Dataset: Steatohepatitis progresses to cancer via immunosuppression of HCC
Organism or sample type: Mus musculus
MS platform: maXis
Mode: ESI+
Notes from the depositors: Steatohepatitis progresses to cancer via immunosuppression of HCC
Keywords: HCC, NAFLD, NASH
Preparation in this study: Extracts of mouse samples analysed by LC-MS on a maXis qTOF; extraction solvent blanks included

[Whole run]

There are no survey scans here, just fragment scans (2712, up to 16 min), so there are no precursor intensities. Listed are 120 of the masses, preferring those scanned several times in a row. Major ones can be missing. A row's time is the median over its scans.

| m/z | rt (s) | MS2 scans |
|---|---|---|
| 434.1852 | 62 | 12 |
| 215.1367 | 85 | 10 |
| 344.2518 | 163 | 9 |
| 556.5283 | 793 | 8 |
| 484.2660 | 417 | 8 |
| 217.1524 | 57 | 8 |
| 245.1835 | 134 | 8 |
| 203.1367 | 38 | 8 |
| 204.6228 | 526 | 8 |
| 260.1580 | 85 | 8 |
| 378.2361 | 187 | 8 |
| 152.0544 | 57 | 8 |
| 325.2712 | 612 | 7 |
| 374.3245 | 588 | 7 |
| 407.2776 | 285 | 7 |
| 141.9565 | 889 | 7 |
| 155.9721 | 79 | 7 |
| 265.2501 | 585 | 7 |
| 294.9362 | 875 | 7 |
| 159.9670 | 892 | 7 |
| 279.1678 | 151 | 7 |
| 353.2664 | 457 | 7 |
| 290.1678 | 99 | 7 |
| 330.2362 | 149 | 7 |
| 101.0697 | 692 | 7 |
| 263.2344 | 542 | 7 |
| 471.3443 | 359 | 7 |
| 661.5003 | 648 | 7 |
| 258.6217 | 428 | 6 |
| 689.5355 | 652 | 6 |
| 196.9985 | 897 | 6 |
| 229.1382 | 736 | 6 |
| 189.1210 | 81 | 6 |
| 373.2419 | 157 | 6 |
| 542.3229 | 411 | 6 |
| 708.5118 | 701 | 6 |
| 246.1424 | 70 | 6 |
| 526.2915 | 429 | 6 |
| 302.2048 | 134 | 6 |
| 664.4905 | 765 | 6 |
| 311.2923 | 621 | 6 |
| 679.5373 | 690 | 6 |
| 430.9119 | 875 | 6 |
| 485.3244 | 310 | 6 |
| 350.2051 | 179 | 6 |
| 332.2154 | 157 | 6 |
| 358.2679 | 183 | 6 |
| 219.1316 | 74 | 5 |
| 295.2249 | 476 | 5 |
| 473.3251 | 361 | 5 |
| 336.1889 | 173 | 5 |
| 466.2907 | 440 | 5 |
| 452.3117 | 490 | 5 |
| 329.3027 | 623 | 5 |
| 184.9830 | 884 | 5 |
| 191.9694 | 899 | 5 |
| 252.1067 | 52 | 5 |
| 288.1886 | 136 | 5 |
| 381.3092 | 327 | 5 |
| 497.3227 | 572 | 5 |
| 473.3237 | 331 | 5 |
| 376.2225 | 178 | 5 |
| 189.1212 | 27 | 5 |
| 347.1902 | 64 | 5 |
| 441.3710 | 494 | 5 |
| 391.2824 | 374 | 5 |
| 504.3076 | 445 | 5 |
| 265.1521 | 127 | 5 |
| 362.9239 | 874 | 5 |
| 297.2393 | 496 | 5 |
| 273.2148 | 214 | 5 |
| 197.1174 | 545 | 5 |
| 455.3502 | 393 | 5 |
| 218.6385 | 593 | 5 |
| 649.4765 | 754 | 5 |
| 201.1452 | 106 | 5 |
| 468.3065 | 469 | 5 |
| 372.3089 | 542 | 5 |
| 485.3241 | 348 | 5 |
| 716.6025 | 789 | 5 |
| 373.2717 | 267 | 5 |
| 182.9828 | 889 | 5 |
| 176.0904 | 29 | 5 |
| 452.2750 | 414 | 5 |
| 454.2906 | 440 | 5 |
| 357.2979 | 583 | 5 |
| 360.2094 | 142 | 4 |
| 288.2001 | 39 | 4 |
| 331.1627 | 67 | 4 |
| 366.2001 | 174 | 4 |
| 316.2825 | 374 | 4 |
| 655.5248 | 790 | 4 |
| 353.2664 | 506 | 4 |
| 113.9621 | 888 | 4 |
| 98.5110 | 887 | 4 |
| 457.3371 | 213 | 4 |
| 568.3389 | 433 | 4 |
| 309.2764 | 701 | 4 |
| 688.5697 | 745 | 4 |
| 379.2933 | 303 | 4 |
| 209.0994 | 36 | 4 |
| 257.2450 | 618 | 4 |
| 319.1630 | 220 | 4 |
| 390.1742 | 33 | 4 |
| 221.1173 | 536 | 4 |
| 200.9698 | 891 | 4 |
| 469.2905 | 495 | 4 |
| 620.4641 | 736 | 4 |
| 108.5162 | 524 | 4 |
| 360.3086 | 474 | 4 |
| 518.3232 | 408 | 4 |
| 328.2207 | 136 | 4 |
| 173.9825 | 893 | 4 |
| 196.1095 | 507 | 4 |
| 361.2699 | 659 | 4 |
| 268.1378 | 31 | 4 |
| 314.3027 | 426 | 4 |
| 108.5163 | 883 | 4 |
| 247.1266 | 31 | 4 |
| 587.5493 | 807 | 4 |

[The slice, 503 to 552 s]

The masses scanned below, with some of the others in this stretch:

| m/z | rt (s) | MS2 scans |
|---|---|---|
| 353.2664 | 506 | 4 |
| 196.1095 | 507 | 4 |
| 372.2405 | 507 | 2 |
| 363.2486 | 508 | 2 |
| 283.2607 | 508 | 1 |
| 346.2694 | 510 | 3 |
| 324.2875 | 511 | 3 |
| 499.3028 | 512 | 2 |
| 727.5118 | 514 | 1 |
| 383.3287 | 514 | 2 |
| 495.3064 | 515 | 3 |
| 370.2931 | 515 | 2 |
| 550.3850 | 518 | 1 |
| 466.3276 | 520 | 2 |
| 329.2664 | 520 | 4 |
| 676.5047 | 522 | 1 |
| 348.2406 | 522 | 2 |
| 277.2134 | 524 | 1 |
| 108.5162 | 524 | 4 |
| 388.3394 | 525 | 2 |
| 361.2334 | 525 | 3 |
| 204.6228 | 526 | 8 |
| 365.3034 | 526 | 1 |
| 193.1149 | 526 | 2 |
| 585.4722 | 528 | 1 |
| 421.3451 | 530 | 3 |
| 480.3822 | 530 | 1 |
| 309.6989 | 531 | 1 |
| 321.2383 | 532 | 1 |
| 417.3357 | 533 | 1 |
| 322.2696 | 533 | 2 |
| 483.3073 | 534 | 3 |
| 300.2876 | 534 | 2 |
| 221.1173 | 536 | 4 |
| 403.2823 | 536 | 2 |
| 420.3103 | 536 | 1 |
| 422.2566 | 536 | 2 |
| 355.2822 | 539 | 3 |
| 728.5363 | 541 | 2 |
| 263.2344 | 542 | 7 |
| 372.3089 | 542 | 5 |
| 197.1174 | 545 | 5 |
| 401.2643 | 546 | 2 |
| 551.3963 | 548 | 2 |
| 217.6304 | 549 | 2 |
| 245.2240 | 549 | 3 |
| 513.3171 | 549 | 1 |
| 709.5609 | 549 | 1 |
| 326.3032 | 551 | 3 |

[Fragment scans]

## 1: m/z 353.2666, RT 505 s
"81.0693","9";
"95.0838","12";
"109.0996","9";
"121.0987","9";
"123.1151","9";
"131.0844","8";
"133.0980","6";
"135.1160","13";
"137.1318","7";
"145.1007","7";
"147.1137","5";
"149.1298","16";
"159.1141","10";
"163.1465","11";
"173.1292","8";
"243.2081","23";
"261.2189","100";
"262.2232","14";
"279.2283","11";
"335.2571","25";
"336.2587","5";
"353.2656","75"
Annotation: The ion is C21H37O4+. Estimated probability 1.00.
Assigned peaks:
81.0693: C6H9+
95.0838: C7H11+
109.0996: C8H13+
121.0987: C9H13+
123.1151: C9H15+
131.0844: C10H11+
135.1160: C10H15+
137.1318: C10H17+
145.1007: C11H13+
149.1298: C11H17+
159.1141: C12H15+
163.1465: C12H19+
173.1292: C13H17+
243.2081: C18H27+
261.2189: C18H29O+ (C3H8O3 lost)
279.2283: C18H31O2+ (C3H6O2 lost)
335.2571: C21H35O3+ (H2O lost)
353.2656: precursor

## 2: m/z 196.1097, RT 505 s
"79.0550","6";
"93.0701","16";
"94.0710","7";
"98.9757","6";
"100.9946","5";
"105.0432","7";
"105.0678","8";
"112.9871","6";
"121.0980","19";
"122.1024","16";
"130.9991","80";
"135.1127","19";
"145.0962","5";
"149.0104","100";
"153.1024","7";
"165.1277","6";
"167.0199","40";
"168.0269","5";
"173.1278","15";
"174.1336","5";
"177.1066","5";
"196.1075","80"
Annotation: Low-mass fragments fit 153.1024 C8H13N2O+, 93.0701 C7H9+, 79.0550 C6H7+.

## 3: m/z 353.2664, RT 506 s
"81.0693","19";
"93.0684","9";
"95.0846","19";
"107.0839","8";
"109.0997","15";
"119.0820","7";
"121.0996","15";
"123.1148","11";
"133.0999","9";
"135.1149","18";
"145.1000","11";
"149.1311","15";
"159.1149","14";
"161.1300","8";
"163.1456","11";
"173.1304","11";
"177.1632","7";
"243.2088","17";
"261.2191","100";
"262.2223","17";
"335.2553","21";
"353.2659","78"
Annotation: The ion is C21H37O4+. Estimated probability 1.00.
Assigned peaks:
81.0693: C6H9+
93.0684: C7H9+
95.0846: C7H11+
107.0839: C8H11+
109.0997: C8H13+
121.0996: C9H13+
123.1148: C9H15+
133.0999: C10H13+
135.1149: C10H15+
145.1000: C11H13+
149.1311: C11H17+
159.1149: C12H15+
161.1300: C12H17+
163.1456: C12H19+
173.1304: C13H17+
177.1632: C13H21+
243.2088: C18H27+
261.2191: C18H29O+ (C3H8O3 lost)
335.2553: C21H35O3+ (H2O lost)
353.2659: precursor

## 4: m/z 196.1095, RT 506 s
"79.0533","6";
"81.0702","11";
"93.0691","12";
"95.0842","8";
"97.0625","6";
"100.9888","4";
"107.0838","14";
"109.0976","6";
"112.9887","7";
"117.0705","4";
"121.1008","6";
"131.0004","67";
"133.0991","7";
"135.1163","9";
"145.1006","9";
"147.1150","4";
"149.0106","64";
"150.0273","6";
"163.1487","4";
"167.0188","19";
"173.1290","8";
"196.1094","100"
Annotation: Low-mass fragments fit 145.1006 C11H13+, 135.1163 C10H15+, 121.1008 C9H13+, 93.0691 C7H9+, 81.0702 C6H9+.

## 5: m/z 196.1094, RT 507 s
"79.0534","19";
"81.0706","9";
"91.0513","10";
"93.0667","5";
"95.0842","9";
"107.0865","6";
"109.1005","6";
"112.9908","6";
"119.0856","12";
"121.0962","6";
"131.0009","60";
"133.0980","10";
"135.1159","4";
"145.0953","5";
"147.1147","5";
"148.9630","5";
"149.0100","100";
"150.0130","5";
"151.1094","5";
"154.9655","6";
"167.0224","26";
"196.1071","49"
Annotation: Low-mass fragments fit 81.0706 C6H9+.

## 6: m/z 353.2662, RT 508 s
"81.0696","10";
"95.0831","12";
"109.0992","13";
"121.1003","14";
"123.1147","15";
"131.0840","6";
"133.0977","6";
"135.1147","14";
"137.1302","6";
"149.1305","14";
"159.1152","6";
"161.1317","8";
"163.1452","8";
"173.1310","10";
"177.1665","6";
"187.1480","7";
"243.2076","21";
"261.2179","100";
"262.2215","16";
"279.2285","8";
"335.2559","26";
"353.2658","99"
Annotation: The ion is C21H37O4+. Estimated probability 1.00.
Assigned peaks:
81.0696: C6H9+
95.0831: C7H11+
109.0992: C8H13+
121.1003: C9H13+
123.1147: C9H15+
131.0840: C10H11+
135.1147: C10H15+
137.1302: C10H17+
149.1305: C11H17+
159.1152: C12H15+
161.1317: C12H17+
163.1452: C12H19+
173.1310: C13H17+
187.1480: C14H19+
243.2076: C18H27+
261.2179: C18H29O+ (C3H8O3 lost)
279.2285: C18H31O2+ (C3H6O2 lost)
335.2559: C21H35O3+ (H2O lost)
353.2658: precursor

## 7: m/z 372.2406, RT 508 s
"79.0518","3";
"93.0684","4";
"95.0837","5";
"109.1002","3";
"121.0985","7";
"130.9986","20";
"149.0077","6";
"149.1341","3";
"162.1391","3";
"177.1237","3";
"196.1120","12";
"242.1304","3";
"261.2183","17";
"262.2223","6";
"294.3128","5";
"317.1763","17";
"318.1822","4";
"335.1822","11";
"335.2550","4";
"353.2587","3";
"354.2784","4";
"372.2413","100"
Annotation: Unknown.

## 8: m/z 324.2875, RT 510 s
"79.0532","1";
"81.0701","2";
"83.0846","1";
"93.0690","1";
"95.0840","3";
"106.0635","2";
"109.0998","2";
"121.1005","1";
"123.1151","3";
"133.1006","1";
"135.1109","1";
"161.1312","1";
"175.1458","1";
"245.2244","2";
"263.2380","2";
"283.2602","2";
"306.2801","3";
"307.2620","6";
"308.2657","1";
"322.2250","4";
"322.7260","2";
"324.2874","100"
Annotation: The ion is C20H38NO2+. Estimated probability 1.00.
Assigned peaks:
79.0532: C6H7+
81.0701: C6H9+
83.0846: C6H11+
93.0690: C7H9+
95.0840: C7H11+
106.0635: C7H8N+
109.0998: C8H13+
121.1005: C9H13+
123.1151: C9H15+
133.1006: C10H13+
161.1312: C12H17+
175.1458: C13H19+
245.2244: C18H29+
283.2602: C18H35O2+ (C2H3N lost)
307.2620: C20H35O2+ (NH3 lost)
324.2874: precursor

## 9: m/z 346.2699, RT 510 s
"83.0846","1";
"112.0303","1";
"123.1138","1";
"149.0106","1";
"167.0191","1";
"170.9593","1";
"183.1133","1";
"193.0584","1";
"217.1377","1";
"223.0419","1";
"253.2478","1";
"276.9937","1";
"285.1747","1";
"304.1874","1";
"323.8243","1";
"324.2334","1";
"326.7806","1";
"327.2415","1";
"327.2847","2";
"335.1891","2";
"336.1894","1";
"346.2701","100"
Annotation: Ion formula probably C20H37NNaO2+. This scan alone may not settle the call.

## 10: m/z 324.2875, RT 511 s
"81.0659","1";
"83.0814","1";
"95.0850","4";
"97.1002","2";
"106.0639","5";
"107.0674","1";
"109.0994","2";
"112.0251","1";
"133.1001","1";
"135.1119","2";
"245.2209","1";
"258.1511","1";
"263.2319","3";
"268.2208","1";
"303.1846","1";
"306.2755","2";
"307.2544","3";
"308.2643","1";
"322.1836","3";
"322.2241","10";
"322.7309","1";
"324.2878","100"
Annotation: Ion formula probably C20H38NO2+.

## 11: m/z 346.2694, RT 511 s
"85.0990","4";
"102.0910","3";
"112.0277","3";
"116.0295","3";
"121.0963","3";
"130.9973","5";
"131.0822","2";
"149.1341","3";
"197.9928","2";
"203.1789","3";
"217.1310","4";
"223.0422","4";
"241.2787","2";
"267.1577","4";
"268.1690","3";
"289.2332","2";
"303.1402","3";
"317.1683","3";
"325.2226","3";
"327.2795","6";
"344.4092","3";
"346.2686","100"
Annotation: Ion formula probably C20H37NNaO2+. This scan alone may not settle the call.

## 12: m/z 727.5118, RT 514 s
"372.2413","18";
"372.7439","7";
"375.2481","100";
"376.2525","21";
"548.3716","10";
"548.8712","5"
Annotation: The ion is C42H72NaO8+. Estimated probability 0.96.

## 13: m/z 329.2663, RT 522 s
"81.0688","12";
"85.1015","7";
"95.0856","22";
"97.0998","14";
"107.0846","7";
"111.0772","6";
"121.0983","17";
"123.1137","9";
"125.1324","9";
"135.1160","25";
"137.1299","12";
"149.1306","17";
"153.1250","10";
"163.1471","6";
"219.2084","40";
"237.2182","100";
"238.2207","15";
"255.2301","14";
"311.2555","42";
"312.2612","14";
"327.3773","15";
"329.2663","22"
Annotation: The ion is C19H37O4+. Estimated probability 1.00.
Assigned peaks:
81.0688: C6H9+
85.1015: C6H13+
95.0856: C7H11+
97.0998: C7H13+
107.0846: C8H11+
125.1324: C9H17+
135.1160: C10H15+
137.1299: C10H17+
149.1306: C11H17+
153.1250: C10H17O+
163.1471: C12H19+
219.2084: C16H27+
237.2182: C16H29O+ (C3H8O3 lost)
255.2301: C16H31O2+ (C3H6O2 lost)
311.2555: C19H35O3+ (H2O lost)
329.2663: precursor

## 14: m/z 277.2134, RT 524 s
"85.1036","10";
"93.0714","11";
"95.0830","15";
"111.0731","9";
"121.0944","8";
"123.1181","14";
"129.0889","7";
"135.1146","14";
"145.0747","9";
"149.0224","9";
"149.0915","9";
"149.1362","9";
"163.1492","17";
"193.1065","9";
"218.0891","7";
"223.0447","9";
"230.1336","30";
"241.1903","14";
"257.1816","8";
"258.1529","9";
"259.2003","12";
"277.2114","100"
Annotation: Neutral losses: H2O to 259.2003, 2 H2O to 241.1903.

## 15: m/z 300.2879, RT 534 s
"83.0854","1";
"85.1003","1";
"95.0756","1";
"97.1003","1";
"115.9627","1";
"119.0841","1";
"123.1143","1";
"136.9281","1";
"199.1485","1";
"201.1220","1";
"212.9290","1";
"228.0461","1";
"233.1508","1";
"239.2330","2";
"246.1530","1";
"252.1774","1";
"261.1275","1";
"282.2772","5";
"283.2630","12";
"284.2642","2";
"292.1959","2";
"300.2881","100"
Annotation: Ion C18H38NO2+, likely [M+H]+ of C18H37NO2; structure open. Estimated probability 0.90.
Assigned peaks:
83.0854: C6H11+
85.1003: C6H13+
97.1003: C7H13+
119.0841: C9H11+
123.1143: C9H15+
239.2330: C16H31O+ (C2H7NO lost)
282.2772: C18H36NO+ (H2O lost)
283.2630: C18H35O2+ (NH3 lost)
300.2881: precursor
Structure candidates for C18H37NO2 [M+H]+, most likely first:
Palmitoylethanolamide, CCCCCCCCCCCCCCCC(=O)NCCO, p=13%
N-(3-hydroxypropyl)pentadecanamide, CCCCCCCCCCCCCCC(=O)NCCCO, p=3%
not listed, p=84%

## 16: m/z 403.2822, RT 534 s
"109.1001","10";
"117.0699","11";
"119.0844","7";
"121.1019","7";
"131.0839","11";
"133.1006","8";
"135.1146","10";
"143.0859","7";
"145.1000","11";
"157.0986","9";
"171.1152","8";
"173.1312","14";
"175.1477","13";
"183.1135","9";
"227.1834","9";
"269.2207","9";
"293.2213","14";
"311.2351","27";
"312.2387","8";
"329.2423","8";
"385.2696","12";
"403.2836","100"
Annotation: Ion formula probably C25H39O4+. Estimated probability 0.81.
Assigned peaks:
109.1001: C8H13+
117.0699: C9H9+
119.0844: C9H11+
131.0839: C10H11+
133.1006: C10H13+
135.1146: C10H15+
145.1000: C11H13+
157.0986: C12H13+
171.1152: C13H15+
173.1312: C13H17+
175.1477: C13H19+
183.1135: C14H15+
293.2213: C22H29+
311.2351: C22H31O+ (C3H8O3 lost)
329.2423: C22H33O2+ (C3H6O2 lost)
385.2696: C25H37O3+ (H2O lost)
403.2836: precursor

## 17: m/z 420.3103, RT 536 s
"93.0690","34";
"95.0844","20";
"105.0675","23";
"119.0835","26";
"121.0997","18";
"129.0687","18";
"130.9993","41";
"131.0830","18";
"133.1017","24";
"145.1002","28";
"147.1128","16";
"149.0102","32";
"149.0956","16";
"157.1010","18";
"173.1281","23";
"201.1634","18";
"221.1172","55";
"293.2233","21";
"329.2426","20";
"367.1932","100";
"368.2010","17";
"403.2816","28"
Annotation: Ion formula probably C25H42NO4+. This scan alone may not settle the call. Estimated probability 0.81.
Assigned peaks:
93.0690: C7H9+
95.0844: C7H11+
105.0675: C8H9+
119.0835: C9H11+
121.0997: C9H13+
129.0687: C10H9+
131.0830: C10H11+
145.1002: C11H13+
149.0956: C10H13O+
157.1010: C12H13+
201.1634: C15H21+
293.2233: C22H29+
329.2426: C22H33O2+ (C3H9NO2 lost)
403.2816: C25H39O4+ (NH3 lost)

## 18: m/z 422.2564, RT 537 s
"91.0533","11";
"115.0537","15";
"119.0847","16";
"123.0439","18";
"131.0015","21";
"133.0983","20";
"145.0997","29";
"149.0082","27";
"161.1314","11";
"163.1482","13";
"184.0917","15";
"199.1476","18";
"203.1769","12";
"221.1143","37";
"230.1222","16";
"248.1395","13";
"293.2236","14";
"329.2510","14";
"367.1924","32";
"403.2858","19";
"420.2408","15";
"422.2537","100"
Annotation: Low-mass fragments fit 163.1482 C12H19+, 161.1314 C12H17+, 119.0847 C9H11+, 115.0537 C9H7+.

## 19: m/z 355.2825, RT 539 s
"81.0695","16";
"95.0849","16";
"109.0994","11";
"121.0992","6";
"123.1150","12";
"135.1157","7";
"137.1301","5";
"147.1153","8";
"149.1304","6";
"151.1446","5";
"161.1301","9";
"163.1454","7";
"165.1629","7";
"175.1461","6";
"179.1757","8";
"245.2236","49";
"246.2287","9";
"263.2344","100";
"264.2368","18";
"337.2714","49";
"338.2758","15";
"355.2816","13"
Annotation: MG 18:2, C21H38O4, [M+H]+ (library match).
Assigned peaks:
81.0695: C6H9+
95.0849: C7H11+
109.0994: C8H13+
121.0992: C9H13+
123.1150: C9H15+
135.1157: C10H15+
137.1301: C10H17+
147.1153: C11H15+
149.1304: C11H17+
161.1301: C12H17+
163.1454: C12H19+
165.1629: C12H21+
175.1461: C13H19+
245.2236: C18H29+
263.2344: C18H31O+ (C3H8O3 lost)
337.2714: C21H37O3+ (H2O lost)
355.2816: precursor

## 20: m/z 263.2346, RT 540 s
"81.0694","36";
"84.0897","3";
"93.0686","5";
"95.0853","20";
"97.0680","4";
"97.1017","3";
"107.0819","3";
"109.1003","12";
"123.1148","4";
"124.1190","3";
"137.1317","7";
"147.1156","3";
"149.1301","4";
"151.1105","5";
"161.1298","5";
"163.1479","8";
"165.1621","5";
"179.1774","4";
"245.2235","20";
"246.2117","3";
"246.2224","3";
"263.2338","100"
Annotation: The ion is C18H31O+. May be an in-source fragment. Estimated probability 0.98.
Assigned peaks:
81.0694: C6H9+
93.0686: C7H9+
95.0853: C7H11+
97.1017: C7H13+
109.1003: C8H13+
123.1148: C9H15+
137.1317: C10H17+
147.1156: C11H15+
149.1301: C11H17+
151.1105: C10H15O+
161.1298: C12H17+
163.1479: C12H19+
165.1621: C12H21+ (C6H10O lost)
179.1774: C13H23+ (C5H8O lost)
245.2235: C18H29+ (H2O lost)
263.2338: precursor

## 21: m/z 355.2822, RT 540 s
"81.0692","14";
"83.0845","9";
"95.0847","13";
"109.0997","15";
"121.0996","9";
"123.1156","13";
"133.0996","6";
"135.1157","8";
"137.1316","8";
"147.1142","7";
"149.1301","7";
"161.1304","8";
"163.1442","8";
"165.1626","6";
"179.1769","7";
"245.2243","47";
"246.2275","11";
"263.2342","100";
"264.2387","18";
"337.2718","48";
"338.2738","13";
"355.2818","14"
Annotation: [M+H]+ of MG 18:2, C21H38O4; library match, given at the level the spectrum supports. The chain is known only by its carbons and double bonds.
Assigned peaks:
81.0692: C6H9+
83.0845: C6H11+
95.0847: C7H11+
109.0997: C8H13+
121.0996: C9H13+
123.1156: C9H15+
133.0996: C10H13+
135.1157: C10H15+
137.1316: C10H17+
147.1142: C11H15+
149.1301: C11H17+
161.1304: C12H17+
165.1626: C12H21+
179.1769: C13H23+
245.2243: C18H29+
263.2342: C18H31O+ (C3H8O3 lost)
337.2718: C21H37O3+ (H2O lost)
355.2818: precursor

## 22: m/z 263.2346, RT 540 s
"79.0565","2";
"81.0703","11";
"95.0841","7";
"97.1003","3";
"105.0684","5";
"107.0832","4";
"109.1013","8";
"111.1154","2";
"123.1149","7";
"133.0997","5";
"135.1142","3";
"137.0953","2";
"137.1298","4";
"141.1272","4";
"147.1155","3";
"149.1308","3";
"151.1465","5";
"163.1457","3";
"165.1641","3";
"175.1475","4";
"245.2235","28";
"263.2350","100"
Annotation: The ion is C18H31O+. Estimated probability 1.00. Class: Fatty Acyls. May be an in-source fragment.
Assigned peaks:
81.0703: C6H9+
95.0841: C7H11+
97.1003: C7H13+
105.0684: C8H9+
107.0832: C8H11+
109.1013: C8H13+
111.1154: C8H15+
123.1149: C9H15+
133.0997: C10H13+
135.1142: C10H15+
137.0953: C9H13O+
137.1298: C10H17+
141.1272: C9H17O+
147.1155: C11H15+
149.1308: C11H17+
151.1465: C11H19+
163.1457: C12H19+
175.1475: C13H19+ (C5H12O lost)
245.2235: C18H29+ (H2O lost)
263.2350: precursor

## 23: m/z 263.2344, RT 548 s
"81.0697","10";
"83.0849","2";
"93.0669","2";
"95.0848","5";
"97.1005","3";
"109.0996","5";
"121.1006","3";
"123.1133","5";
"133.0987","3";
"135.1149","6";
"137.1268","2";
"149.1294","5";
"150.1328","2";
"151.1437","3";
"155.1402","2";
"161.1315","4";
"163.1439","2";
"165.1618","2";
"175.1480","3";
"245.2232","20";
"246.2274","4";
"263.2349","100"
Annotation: The ion is C18H31O+. Estimated probability 1.00.
Assigned peaks:
81.0697: C6H9+
83.0849: C6H11+
95.0848: C7H11+
97.1005: C7H13+
109.0996: C8H13+
121.1006: C9H13+
133.0987: C10H13+
135.1149: C10H15+
155.1402: C10H19O+
161.1315: C12H17+
165.1618: C12H21+ (C6H10O lost)
175.1480: C13H19+ (C5H12O lost)
245.2232: C18H29+ (H2O lost)
263.2349: precursor

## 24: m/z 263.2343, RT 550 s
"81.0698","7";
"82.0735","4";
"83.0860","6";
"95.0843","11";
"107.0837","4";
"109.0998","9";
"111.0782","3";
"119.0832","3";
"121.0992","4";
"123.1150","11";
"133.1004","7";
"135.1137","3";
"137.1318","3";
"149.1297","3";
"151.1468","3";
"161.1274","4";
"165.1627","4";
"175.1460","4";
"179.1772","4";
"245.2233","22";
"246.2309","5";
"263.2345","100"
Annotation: The ion is C18H31O+. Estimated probability 1.00.
Assigned peaks:
81.0698: C6H9+
83.0860: C6H11+
95.0843: C7H11+
107.0837: C8H11+
109.0998: C8H13+
111.0782: C7H11O+
119.0832: C9H11+
121.0992: C9H13+
123.1150: C9H15+
133.1004: C10H13+
137.1318: C10H17+
149.1297: C11H17+
151.1468: C11H19+
165.1627: C12H21+ (C6H10O lost)
175.1460: C13H19+ (C5H12O lost)
179.1772: C13H23+ (C5H8O lost)
245.2233: C18H29+ (H2O lost)
263.2345: precursor

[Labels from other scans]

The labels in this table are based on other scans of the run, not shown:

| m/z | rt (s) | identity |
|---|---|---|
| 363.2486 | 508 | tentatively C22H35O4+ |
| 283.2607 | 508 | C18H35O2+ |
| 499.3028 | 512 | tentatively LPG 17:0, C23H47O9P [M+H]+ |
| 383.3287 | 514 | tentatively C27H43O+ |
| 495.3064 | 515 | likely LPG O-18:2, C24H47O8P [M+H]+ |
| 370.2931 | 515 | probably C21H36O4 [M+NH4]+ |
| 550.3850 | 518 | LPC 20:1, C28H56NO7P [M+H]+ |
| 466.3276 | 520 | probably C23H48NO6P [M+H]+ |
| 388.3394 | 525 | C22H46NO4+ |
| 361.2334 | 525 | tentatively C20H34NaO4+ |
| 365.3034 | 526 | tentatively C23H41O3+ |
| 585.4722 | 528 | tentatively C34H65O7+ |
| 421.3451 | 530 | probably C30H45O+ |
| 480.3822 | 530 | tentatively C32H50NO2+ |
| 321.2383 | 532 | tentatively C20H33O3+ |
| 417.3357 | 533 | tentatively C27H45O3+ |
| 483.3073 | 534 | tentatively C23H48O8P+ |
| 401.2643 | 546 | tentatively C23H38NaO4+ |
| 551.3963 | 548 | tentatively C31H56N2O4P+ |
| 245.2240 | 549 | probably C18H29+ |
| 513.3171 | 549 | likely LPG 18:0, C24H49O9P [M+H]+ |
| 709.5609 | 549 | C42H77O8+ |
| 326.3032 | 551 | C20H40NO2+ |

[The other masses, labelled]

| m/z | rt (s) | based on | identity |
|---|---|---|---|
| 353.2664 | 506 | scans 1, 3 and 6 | C21H37O4+ |
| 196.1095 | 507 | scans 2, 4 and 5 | unknown |
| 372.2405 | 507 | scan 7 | unknown |
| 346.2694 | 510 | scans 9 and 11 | tentatively C20H37NNaO2+ |
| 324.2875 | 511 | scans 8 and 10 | C20H38NO2+ |
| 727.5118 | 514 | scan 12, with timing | probably [2M+Na]+ of the molecule that gives 370.2931 (C21H36O4) |
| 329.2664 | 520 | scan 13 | C19H37O4+ |
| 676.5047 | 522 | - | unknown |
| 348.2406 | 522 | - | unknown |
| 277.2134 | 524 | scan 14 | unknown |
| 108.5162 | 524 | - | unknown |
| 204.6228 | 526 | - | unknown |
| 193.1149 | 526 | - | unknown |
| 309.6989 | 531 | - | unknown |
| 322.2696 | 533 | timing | probably [M+Na]+ of the molecule that gives 300.2876 (C18H37NO2) |
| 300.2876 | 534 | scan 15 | probably C18H37NO2 [M+H]+ |
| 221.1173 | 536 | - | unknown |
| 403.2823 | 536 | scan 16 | tentatively C25H39O4+ |
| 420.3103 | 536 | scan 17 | tentatively C25H42NO4+ |
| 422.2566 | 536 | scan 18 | unknown |
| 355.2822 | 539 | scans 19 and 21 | putatively MG 18:2, C21H38O4 [M+H]+ |
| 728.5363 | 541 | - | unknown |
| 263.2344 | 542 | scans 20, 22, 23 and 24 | C18H31O+ |
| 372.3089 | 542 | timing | probably [M+NH4]+ of the molecule that gives 355.2822 (putatively MG 18:2) |
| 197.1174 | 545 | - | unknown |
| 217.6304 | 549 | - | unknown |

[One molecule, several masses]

- At 515 s, 2 masses probably come from one molecule, C21H36O4: 370.2931 [M+NH4]+ and 727.5118 [2M+Na]+.
- At 534 s, 2 masses probably come from one molecule, C18H37NO2: 300.2876 [M+H]+ and 322.2696 [M+Na]+.
- At 539 s, 2 masses probably come from one molecule, putatively MG 18:2 (C21H38O4): 355.2822 [M+H]+ and 372.3089 [M+NH4]+.